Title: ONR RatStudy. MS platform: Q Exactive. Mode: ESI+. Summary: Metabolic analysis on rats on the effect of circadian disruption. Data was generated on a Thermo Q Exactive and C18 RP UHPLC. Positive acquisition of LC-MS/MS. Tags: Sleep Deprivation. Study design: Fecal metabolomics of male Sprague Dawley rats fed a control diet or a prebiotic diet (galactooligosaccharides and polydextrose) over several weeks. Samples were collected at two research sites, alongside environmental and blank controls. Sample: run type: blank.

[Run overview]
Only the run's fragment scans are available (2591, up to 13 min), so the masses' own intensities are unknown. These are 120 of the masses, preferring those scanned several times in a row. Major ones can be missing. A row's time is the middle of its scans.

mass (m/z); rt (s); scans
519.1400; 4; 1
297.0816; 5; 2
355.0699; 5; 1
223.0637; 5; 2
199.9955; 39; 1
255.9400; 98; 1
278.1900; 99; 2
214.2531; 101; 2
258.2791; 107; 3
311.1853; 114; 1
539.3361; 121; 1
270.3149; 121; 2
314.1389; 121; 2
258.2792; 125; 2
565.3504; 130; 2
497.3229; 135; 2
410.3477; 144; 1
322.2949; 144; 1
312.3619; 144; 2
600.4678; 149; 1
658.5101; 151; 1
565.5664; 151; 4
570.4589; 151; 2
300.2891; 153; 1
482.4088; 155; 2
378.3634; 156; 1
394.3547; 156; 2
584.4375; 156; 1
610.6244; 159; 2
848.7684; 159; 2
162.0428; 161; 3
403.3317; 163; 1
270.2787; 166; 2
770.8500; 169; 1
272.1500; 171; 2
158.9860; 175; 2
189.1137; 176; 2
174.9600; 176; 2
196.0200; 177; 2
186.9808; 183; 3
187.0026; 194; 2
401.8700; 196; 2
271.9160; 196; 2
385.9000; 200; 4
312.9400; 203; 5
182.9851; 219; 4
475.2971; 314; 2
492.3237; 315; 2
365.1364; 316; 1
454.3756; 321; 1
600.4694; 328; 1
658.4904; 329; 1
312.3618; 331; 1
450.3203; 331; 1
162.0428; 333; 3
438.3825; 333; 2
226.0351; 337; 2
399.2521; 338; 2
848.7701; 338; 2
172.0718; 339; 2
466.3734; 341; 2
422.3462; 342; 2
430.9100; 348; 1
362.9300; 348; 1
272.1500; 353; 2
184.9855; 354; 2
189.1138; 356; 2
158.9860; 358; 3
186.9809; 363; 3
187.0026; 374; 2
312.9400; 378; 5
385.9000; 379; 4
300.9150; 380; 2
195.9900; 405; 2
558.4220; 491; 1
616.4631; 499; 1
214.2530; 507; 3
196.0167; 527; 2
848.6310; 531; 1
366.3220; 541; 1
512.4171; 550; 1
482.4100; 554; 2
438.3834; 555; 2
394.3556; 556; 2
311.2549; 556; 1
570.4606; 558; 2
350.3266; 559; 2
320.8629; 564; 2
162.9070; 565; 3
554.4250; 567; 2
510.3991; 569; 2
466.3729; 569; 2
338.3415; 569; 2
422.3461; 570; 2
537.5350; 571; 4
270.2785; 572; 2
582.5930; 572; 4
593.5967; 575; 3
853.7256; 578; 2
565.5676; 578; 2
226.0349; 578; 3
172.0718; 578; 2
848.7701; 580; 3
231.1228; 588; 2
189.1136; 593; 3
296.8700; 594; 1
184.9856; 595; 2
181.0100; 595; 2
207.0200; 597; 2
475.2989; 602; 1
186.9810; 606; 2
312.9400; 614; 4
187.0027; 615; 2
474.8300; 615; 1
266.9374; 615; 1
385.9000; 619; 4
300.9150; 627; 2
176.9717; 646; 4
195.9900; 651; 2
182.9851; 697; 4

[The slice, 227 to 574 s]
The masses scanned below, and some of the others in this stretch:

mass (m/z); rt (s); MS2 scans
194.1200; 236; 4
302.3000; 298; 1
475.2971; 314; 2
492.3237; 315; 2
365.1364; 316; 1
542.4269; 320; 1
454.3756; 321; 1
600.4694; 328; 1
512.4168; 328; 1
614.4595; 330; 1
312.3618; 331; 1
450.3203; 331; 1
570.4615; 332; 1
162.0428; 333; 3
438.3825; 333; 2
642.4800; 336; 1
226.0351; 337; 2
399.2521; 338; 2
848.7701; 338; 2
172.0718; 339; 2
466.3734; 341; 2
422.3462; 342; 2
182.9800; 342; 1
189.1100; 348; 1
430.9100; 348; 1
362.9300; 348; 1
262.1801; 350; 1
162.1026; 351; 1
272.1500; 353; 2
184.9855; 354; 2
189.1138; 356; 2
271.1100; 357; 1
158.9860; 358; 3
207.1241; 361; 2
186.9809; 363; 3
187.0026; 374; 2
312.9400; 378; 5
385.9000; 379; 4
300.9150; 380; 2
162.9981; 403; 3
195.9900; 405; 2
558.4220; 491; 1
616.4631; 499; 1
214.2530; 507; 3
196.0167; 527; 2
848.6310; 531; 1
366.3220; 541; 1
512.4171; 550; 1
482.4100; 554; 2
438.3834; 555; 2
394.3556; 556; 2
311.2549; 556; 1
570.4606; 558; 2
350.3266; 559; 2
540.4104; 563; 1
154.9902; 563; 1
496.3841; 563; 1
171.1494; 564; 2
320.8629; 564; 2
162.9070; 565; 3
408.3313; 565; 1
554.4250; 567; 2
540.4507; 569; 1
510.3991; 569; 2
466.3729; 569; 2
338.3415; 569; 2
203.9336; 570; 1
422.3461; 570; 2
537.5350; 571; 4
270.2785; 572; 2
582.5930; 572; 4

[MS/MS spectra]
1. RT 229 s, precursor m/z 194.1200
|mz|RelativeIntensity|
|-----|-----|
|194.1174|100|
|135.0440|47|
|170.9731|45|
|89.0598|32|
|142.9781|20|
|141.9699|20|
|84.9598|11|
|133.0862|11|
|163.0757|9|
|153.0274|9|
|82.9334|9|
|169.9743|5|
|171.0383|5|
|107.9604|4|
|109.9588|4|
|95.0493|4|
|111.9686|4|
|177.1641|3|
The ion is C11H16NO2+.

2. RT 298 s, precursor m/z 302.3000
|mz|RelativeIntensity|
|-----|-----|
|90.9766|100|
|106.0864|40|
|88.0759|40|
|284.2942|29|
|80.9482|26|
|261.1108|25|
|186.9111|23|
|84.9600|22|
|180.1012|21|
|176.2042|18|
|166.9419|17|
Not annotated.

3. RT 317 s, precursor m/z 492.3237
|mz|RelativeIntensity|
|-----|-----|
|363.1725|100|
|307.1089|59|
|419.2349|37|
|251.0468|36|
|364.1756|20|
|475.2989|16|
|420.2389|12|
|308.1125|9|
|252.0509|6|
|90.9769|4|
Tentatively bis(2,4-ditert-butylphenyl) hydrogen phosphate, CC(C)(C)c1ccc(OP(=O)(O)Oc2ccc(C(C)(C)C)cc2C(C)(C)C)c(C(C)(C)C)c1 (C28H43O4P, [M+NH4]+). Likely class: Organic phosphoric acids and derivatives.
Peak formulas, by exact mass:
  251.0468 = C12H12O4P+
  307.1089 = C16H20O4P+
  363.1725 = C20H28O4P+
  419.2349 = C24H36O4P+ (loss of C4H11N)
  475.2989 = C28H44O4P+ (loss of NH3)
Candidates for C28H43O4P [M+NH4]+, with the chance of each:
  bis(2,4-ditert-butylphenyl) hydrogen phosphate, CC(C)(C)c1ccc(OP(=O)(O)Oc2ccc(C(C)(C)C)cc2C(C)(C)C)c(C(C)(C)C)c1 52%
  bis(2,6-ditert-butylphenyl) hydrogen phosphate, CC(C)(C)c1cccc(C(C)(C)C)c1OP(=O)(O)Oc1c(C(C)(C)C)cccc1C(C)(C)C 4%
  bis(3,5-ditert-butylphenyl) hydrogen phosphate, CC(C)(C)c1cc(OP(=O)(O)Oc2cc(C(C)(C)C)cc(C(C)(C)C)c2)cc(C(C)(C)C)c1 3%
  other 41%

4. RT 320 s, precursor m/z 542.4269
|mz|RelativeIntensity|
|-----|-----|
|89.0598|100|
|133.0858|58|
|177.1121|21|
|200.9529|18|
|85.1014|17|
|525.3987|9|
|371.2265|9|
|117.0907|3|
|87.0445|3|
Likely formula C27H56O9 ([M+NH4]+, ion C27H60NO9+). Likely class: Organooxygen compounds.
Peak formulas, by exact mass:
  85.1014 = C6H13+
  89.0598 = C4H9O2+
  133.0858 = C6H13O3+
  177.1121 = C8H17O4+
  371.2265 = C16H35O9+
  525.3987 = C27H57O9+ (loss of NH3)
Candidates for C27H56O9 [M+NH4]+, with the chance of each:
  CCCCCCCCCCCOCCOCCOCCOCCOCCOCCOCCOCCO 18%
  CCCCCCCCCC(C)OCCOCCOCCOCCOCCOCCOCCOCCO (in silico) 10%
  CCCCCCCCC(CC)OCCOCCOCCOCCOCCOCCOCCOCCO (in silico) 4%
  other 68%

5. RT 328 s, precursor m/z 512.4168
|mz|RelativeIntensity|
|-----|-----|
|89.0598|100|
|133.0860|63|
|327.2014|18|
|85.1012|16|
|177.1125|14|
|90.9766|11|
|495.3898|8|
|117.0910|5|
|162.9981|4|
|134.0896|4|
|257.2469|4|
Likely formula C26H54O8 ([M+NH4]+, ion C26H58NO8+). Likely class: Organooxygen compounds.
Peak formulas, by exact mass:
  85.1012 = C6H13+
  89.0598 = C4H9O2+
  117.0910 = C6H13O2+
  133.0860 = C6H13O3+
  177.1125 = C8H17O4+
  327.2014 = C14H31O8+
  495.3898 = C26H55O8+ (loss of NH3)

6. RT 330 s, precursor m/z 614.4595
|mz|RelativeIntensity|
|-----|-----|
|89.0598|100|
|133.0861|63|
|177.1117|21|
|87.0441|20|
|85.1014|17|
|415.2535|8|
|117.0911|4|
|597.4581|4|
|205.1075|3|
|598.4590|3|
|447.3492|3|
Unassigned.

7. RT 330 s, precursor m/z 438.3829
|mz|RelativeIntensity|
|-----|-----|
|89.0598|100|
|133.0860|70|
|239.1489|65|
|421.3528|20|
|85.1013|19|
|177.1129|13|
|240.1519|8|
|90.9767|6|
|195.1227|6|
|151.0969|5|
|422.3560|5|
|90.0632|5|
Likely formula C23H48O6 ([M+NH4]+, ion C23H52NO6+). Likely class: Organooxygen compounds.
Peak formulas, by exact mass:
  85.1013 = C6H13+
  151.0969 = C6H15O4+
  195.1227 = C8H19O5+
  239.1489 = C10H23O6+
  421.3528 = C23H49O6+ (loss of NH3)

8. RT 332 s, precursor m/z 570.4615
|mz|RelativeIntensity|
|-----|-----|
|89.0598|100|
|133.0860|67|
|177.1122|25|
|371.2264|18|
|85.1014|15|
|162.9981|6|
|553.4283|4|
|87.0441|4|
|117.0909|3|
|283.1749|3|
Likely formula C29H60O9 ([M+NH4]+, ion C29H64NO9+). Likely class: Organooxygen compounds.
Peak formulas, by exact mass:
  85.1014 = C6H13+
  89.0598 = C4H9O2+
  133.0860 = C6H13O3+
  177.1122 = C8H17O4+
  371.2264 = C16H35O9+
Candidates for C29H60O9 [M+NH4]+, with the chance of each:
  CCCCCCCCCCCC(C)OCCOCCOCCOCCOCCOCCOCCOCCO 26%
  CCCCCCCCCCCCCOCCOCCOCCOCCOCCOCCOCCOCCO 14%
  CCCCCCCCCCC(CC)OCCOCCOCCOCCOCCOCCOCCOCCO (in silico) 4%
  CCCCCCC(CCCCCC)OCCOCCOCCOCCOCCOCCOCCOCCO (in silico) 3%
  other 53%

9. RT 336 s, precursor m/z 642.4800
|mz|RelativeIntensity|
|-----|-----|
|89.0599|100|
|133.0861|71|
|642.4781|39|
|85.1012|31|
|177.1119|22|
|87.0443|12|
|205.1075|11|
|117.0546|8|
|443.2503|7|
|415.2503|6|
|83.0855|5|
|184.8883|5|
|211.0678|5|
Likely formula C32H64O11 ([M+NH4]+, ion C32H68NO11+). Likely class: Carboxylic acids and derivatives.
Peak formulas, by exact mass:
  83.0855 = C6H11+
  85.1012 = C6H13+
  87.0443 = C4H7O2+
  89.0599 = C4H9O2+
  117.0546 = C5H9O3+
  133.0861 = C6H13O3+
  177.1119 = C8H17O4+
  205.1075 = C9H17O5+
  443.2503 = C19H39O11+
  642.4781 = C32H68NO11+ (precursor)

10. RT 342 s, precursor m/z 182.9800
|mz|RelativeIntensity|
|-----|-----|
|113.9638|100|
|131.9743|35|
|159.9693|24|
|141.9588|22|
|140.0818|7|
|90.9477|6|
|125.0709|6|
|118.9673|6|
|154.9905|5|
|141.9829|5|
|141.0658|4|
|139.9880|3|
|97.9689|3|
Likely inorganic or metal-containing ion.

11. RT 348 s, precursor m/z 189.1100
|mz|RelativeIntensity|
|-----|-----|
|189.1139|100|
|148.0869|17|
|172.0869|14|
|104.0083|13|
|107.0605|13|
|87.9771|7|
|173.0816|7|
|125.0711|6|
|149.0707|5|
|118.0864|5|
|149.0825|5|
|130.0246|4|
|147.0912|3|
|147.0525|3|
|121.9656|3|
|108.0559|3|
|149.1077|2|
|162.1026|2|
Unknown.

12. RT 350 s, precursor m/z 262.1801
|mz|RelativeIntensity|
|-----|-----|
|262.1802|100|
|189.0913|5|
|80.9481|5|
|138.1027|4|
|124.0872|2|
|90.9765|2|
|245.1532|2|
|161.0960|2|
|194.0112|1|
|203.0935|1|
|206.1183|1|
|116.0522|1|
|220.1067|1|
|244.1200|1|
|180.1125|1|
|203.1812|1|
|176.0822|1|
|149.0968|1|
The ion is C16H24NO2+.

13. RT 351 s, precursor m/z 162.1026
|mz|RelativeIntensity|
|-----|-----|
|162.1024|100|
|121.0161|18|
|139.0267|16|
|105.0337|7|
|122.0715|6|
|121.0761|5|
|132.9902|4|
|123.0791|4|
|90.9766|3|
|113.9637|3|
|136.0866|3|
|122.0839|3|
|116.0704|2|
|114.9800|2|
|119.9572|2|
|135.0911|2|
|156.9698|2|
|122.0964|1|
Tentative composition C9H12N3+. This spectrum alone may not be enough to confirm it.

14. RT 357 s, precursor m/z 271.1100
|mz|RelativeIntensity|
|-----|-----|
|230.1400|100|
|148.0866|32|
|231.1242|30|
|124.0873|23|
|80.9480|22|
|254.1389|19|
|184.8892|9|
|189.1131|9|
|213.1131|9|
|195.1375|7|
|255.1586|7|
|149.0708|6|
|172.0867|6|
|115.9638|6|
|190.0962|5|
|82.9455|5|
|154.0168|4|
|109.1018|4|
Unknown.

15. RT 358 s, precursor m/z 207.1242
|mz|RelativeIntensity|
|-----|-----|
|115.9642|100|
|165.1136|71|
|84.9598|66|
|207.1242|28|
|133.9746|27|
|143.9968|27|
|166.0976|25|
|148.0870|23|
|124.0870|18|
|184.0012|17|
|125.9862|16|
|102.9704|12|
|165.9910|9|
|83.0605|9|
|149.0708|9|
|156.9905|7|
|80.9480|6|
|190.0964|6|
The ion is C10H15N4O+. This scan alone may not settle the call. Some main peaks are unassigned, so the spectrum may be mixed.

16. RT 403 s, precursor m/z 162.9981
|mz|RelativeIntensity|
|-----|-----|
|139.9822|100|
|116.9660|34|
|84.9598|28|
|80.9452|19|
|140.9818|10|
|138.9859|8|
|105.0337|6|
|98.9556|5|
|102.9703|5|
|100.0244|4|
Likely inorganic or metal-containing ion.

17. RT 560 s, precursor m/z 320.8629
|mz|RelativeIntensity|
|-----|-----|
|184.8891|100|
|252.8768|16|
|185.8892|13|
Likely inorganic or metal-containing ion.

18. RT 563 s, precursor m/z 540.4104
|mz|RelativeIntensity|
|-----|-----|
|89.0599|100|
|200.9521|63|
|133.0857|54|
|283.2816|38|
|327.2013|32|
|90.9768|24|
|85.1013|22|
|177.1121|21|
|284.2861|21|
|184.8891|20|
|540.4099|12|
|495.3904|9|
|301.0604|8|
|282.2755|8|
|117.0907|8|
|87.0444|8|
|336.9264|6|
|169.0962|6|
Tentative composition C27H58NO9+.
Peak formulas, by exact mass:
  85.1013 = C6H13+
  87.0444 = C4H7O2+
  89.0599 = C4H9O2+
  117.0907 = C6H13O2+
  133.0857 = C6H13O3+
  177.1121 = C8H17O4+
  327.2013 = C14H31O8+
  495.3904 = C26H55O8+ (loss of CH3NO)
  540.4099 = C27H58NO9+ (precursor)

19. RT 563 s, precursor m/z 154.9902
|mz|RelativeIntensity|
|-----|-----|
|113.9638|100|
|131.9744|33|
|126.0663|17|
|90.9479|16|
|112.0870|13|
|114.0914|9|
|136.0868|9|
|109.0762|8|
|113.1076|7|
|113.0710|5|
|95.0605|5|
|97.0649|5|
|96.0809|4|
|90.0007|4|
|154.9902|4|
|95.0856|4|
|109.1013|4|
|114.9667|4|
Probably not a sample metabolite as such: iron adduct ion, FeC4H7N2O+. This scan alone may not settle the call.

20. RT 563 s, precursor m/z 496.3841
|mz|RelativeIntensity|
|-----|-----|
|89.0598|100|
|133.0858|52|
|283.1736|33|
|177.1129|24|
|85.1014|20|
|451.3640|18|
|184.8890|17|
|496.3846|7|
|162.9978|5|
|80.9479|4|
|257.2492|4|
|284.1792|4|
Likely formula C25H50O8 ([M+NH4]+, ion C25H54NO8+). Likely class: Carboxylic acids and derivatives.
Peak formulas, by exact mass:
  85.1014 = C6H13+
  89.0598 = C4H9O2+
  133.0858 = C6H13O3+
  177.1129 = C8H17O4+
  257.2492 = C16H33O2+
  283.1736 = C12H27O7+
  451.3640 = C24H51O7+ (loss of CH3NO)
  496.3846 = C25H54NO8+ (precursor)
Candidates for C25H50O8 [M+NH4]+, with the chance of each:
  CCCCCCCCCCCCOCCOCCOCCOCCOCCOCCOC=O (in silico) 16%
  other 84%

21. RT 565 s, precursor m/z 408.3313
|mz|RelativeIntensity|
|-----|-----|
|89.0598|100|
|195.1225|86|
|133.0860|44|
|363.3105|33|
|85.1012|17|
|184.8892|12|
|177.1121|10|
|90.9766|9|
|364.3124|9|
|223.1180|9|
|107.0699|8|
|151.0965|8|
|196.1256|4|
[M+NH4]+ of C21H42O6; a weak lead is 2-[2-[2-(2-dodecoxyethoxy)ethoxy]ethoxy]ethyl formate, CCCCCCCCCCCCOCCOCCOCCOCCOC=O or something close to it. Likely class: Carboxylic acids and derivatives.
Peak formulas, by exact mass:
  85.1012 = C6H13+
  107.0699 = C4H11O3+
  151.0965 = C6H15O4+
  195.1225 = C8H19O5+
  223.1180 = C9H19O6+
  363.3105 = C20H43O5+ (loss of CH3NO)
Candidates for C21H42O6 [M+NH4]+, with the chance of each:
  2-[2-[2-(2-dodecoxyethoxy)ethoxy]ethoxy]ethyl formate, CCCCCCCCCCCCOCCOCCOCCOCCOC=O 39%
  other 61%

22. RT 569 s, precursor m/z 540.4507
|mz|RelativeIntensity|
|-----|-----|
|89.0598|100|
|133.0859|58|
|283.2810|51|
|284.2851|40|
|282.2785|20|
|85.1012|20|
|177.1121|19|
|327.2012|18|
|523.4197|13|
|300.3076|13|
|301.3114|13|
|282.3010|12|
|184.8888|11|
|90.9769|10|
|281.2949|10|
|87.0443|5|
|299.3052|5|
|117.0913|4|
Tentative composition C28H62NO8+. This scan alone may not settle the call.
Peak formulas, by exact mass:
  85.1012 = C6H13+
  87.0443 = C4H7O2+
  282.2785 = C18H36NO+
  301.3114 = C19H41O2+
  327.2012 = C14H31O8+
  523.4197 = C28H59O8+ (loss of NH3)

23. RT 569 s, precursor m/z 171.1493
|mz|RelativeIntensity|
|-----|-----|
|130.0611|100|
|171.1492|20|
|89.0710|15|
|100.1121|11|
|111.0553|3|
Likely formula C9H18N2O ([M+H]+, ion C9H19N2O+). Some main peaks are unassigned, so the spectrum may be mixed.

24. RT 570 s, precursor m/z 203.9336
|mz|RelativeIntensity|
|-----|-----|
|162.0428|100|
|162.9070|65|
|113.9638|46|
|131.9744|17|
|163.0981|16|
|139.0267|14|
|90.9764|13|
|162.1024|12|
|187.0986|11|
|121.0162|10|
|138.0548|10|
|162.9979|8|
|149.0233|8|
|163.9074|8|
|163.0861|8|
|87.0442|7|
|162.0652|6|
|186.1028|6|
Unassigned.

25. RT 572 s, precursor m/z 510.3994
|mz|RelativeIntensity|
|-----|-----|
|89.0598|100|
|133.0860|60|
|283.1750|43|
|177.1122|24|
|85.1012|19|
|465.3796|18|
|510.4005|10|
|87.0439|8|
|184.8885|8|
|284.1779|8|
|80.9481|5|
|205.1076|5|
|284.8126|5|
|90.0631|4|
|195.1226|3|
Likely formula C26H52O8 ([M+NH4]+, ion C26H56NO8+).
Peak formulas, by exact mass:
  85.1012 = C6H13+
  87.0439 = C4H7O2+
  89.0598 = C4H9O2+
  133.0860 = C6H13O3+
  177.1122 = C8H17O4+
  205.1076 = C9H17O5+
  283.1750 = C12H27O7+
  465.3796 = C25H53O7+ (loss of CH3NO)
  510.4005 = C26H56NO8+ (precursor)

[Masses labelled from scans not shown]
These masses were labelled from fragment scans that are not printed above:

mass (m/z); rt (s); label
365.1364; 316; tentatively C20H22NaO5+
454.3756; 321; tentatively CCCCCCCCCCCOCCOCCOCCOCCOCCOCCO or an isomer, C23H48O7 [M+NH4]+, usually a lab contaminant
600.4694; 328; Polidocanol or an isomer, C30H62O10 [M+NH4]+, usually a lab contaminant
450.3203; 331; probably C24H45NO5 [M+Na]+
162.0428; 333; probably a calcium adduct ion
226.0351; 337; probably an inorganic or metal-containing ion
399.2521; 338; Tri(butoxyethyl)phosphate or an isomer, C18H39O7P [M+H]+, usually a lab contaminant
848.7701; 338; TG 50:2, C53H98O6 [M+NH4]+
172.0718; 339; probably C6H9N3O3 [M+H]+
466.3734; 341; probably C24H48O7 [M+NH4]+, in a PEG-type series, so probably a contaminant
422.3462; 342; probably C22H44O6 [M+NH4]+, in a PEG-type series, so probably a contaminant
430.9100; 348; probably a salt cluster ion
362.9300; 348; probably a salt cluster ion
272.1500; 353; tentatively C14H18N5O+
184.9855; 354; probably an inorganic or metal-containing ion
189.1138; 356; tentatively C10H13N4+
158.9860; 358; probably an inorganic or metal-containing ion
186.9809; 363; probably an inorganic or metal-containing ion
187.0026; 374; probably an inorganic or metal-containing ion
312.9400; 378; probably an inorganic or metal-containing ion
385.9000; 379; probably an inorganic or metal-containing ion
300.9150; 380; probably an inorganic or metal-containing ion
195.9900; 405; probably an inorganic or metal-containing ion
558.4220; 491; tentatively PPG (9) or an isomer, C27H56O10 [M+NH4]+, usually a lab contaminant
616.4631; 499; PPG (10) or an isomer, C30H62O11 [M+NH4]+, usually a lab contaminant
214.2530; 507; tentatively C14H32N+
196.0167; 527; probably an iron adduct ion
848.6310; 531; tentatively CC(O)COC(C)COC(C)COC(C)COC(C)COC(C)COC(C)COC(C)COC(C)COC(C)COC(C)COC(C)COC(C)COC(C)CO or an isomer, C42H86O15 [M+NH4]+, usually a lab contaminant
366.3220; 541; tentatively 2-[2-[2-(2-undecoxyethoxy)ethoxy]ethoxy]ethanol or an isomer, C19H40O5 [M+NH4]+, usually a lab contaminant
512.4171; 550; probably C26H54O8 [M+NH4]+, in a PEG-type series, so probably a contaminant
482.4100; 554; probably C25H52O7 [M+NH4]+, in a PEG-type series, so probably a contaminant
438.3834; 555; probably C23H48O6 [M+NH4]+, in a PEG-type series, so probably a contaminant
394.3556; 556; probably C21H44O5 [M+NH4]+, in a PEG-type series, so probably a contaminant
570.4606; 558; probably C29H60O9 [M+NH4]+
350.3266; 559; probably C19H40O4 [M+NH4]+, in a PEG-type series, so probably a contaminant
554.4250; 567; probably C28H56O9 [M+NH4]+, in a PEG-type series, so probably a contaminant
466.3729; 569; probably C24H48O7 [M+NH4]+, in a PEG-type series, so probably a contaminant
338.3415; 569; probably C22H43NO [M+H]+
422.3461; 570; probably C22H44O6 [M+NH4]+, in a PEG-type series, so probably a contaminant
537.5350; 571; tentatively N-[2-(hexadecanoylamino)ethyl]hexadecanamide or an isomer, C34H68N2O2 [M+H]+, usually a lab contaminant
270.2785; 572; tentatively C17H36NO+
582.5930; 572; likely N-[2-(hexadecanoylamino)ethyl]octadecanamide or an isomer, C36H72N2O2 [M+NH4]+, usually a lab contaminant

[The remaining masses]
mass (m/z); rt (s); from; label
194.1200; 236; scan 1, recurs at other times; probably C11H16NO2+ (perhaps background, or a peak's tail)
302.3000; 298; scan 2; not assigned
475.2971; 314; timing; probably [M+H]+ of the molecule that gives 492.3237 (C28H43O4P), usually a lab contaminant
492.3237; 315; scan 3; tentatively bis(2,4-ditert-butylphenyl) hydrogen phosphate, C28H43O4P [M+NH4]+, usually a lab contaminant
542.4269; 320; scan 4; probably C27H56O9 [M+NH4]+
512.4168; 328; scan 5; probably C26H54O8 [M+NH4]+
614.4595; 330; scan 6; not assigned
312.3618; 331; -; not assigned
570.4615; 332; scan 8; probably C29H60O9 [M+NH4]+
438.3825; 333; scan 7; probably C23H48O6 [M+NH4]+
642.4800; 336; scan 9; probably C32H64O11 [M+NH4]+, in a PEG-type series, so probably a contaminant
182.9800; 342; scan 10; probably an inorganic or metal-containing ion
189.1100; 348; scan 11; not assigned
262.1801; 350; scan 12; probably C16H24NO2+
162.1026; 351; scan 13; tentatively C9H12N3+
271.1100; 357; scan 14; not assigned
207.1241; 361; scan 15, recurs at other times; probably C10H15N4O+ (the spectrum may be mixed) (perhaps background, or a peak's tail)
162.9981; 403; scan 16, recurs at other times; probably an inorganic or metal-containing ion (perhaps background, or a peak's tail)
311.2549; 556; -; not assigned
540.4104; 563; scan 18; tentatively C27H58NO9+, in a PEG-type series, so probably a contaminant
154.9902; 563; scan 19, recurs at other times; probably an iron adduct ion (perhaps background, or a peak's tail)
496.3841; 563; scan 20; probably C25H50O8 [M+NH4]+, in a PEG-type series, so probably a contaminant
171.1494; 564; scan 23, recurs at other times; probably C9H18N2O [M+H]+ (the spectrum may be mixed) (perhaps background, or a peak's tail)
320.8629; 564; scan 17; probably an inorganic or metal-containing ion
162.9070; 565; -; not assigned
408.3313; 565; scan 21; tentatively 2-[2-[2-(2-dodecoxyethoxy)ethoxy]ethoxy]ethyl formate or an isomer, C21H42O6 [M+NH4]+, usually a lab contaminant
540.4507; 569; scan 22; tentatively C28H62NO8+
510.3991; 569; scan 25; probably C26H52O8 [M+NH4]+, in a PEG-type series, so probably a contaminant
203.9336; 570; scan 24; not assigned

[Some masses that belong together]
- At 315 s, 2 masses probably come from one molecule, tentatively bis(2,4-ditert-butylphenyl) hydrogen phosphate (C28H43O4P), usually a lab contaminant: 492.3237 [M+NH4]+ and 475.2971 [M+H]+.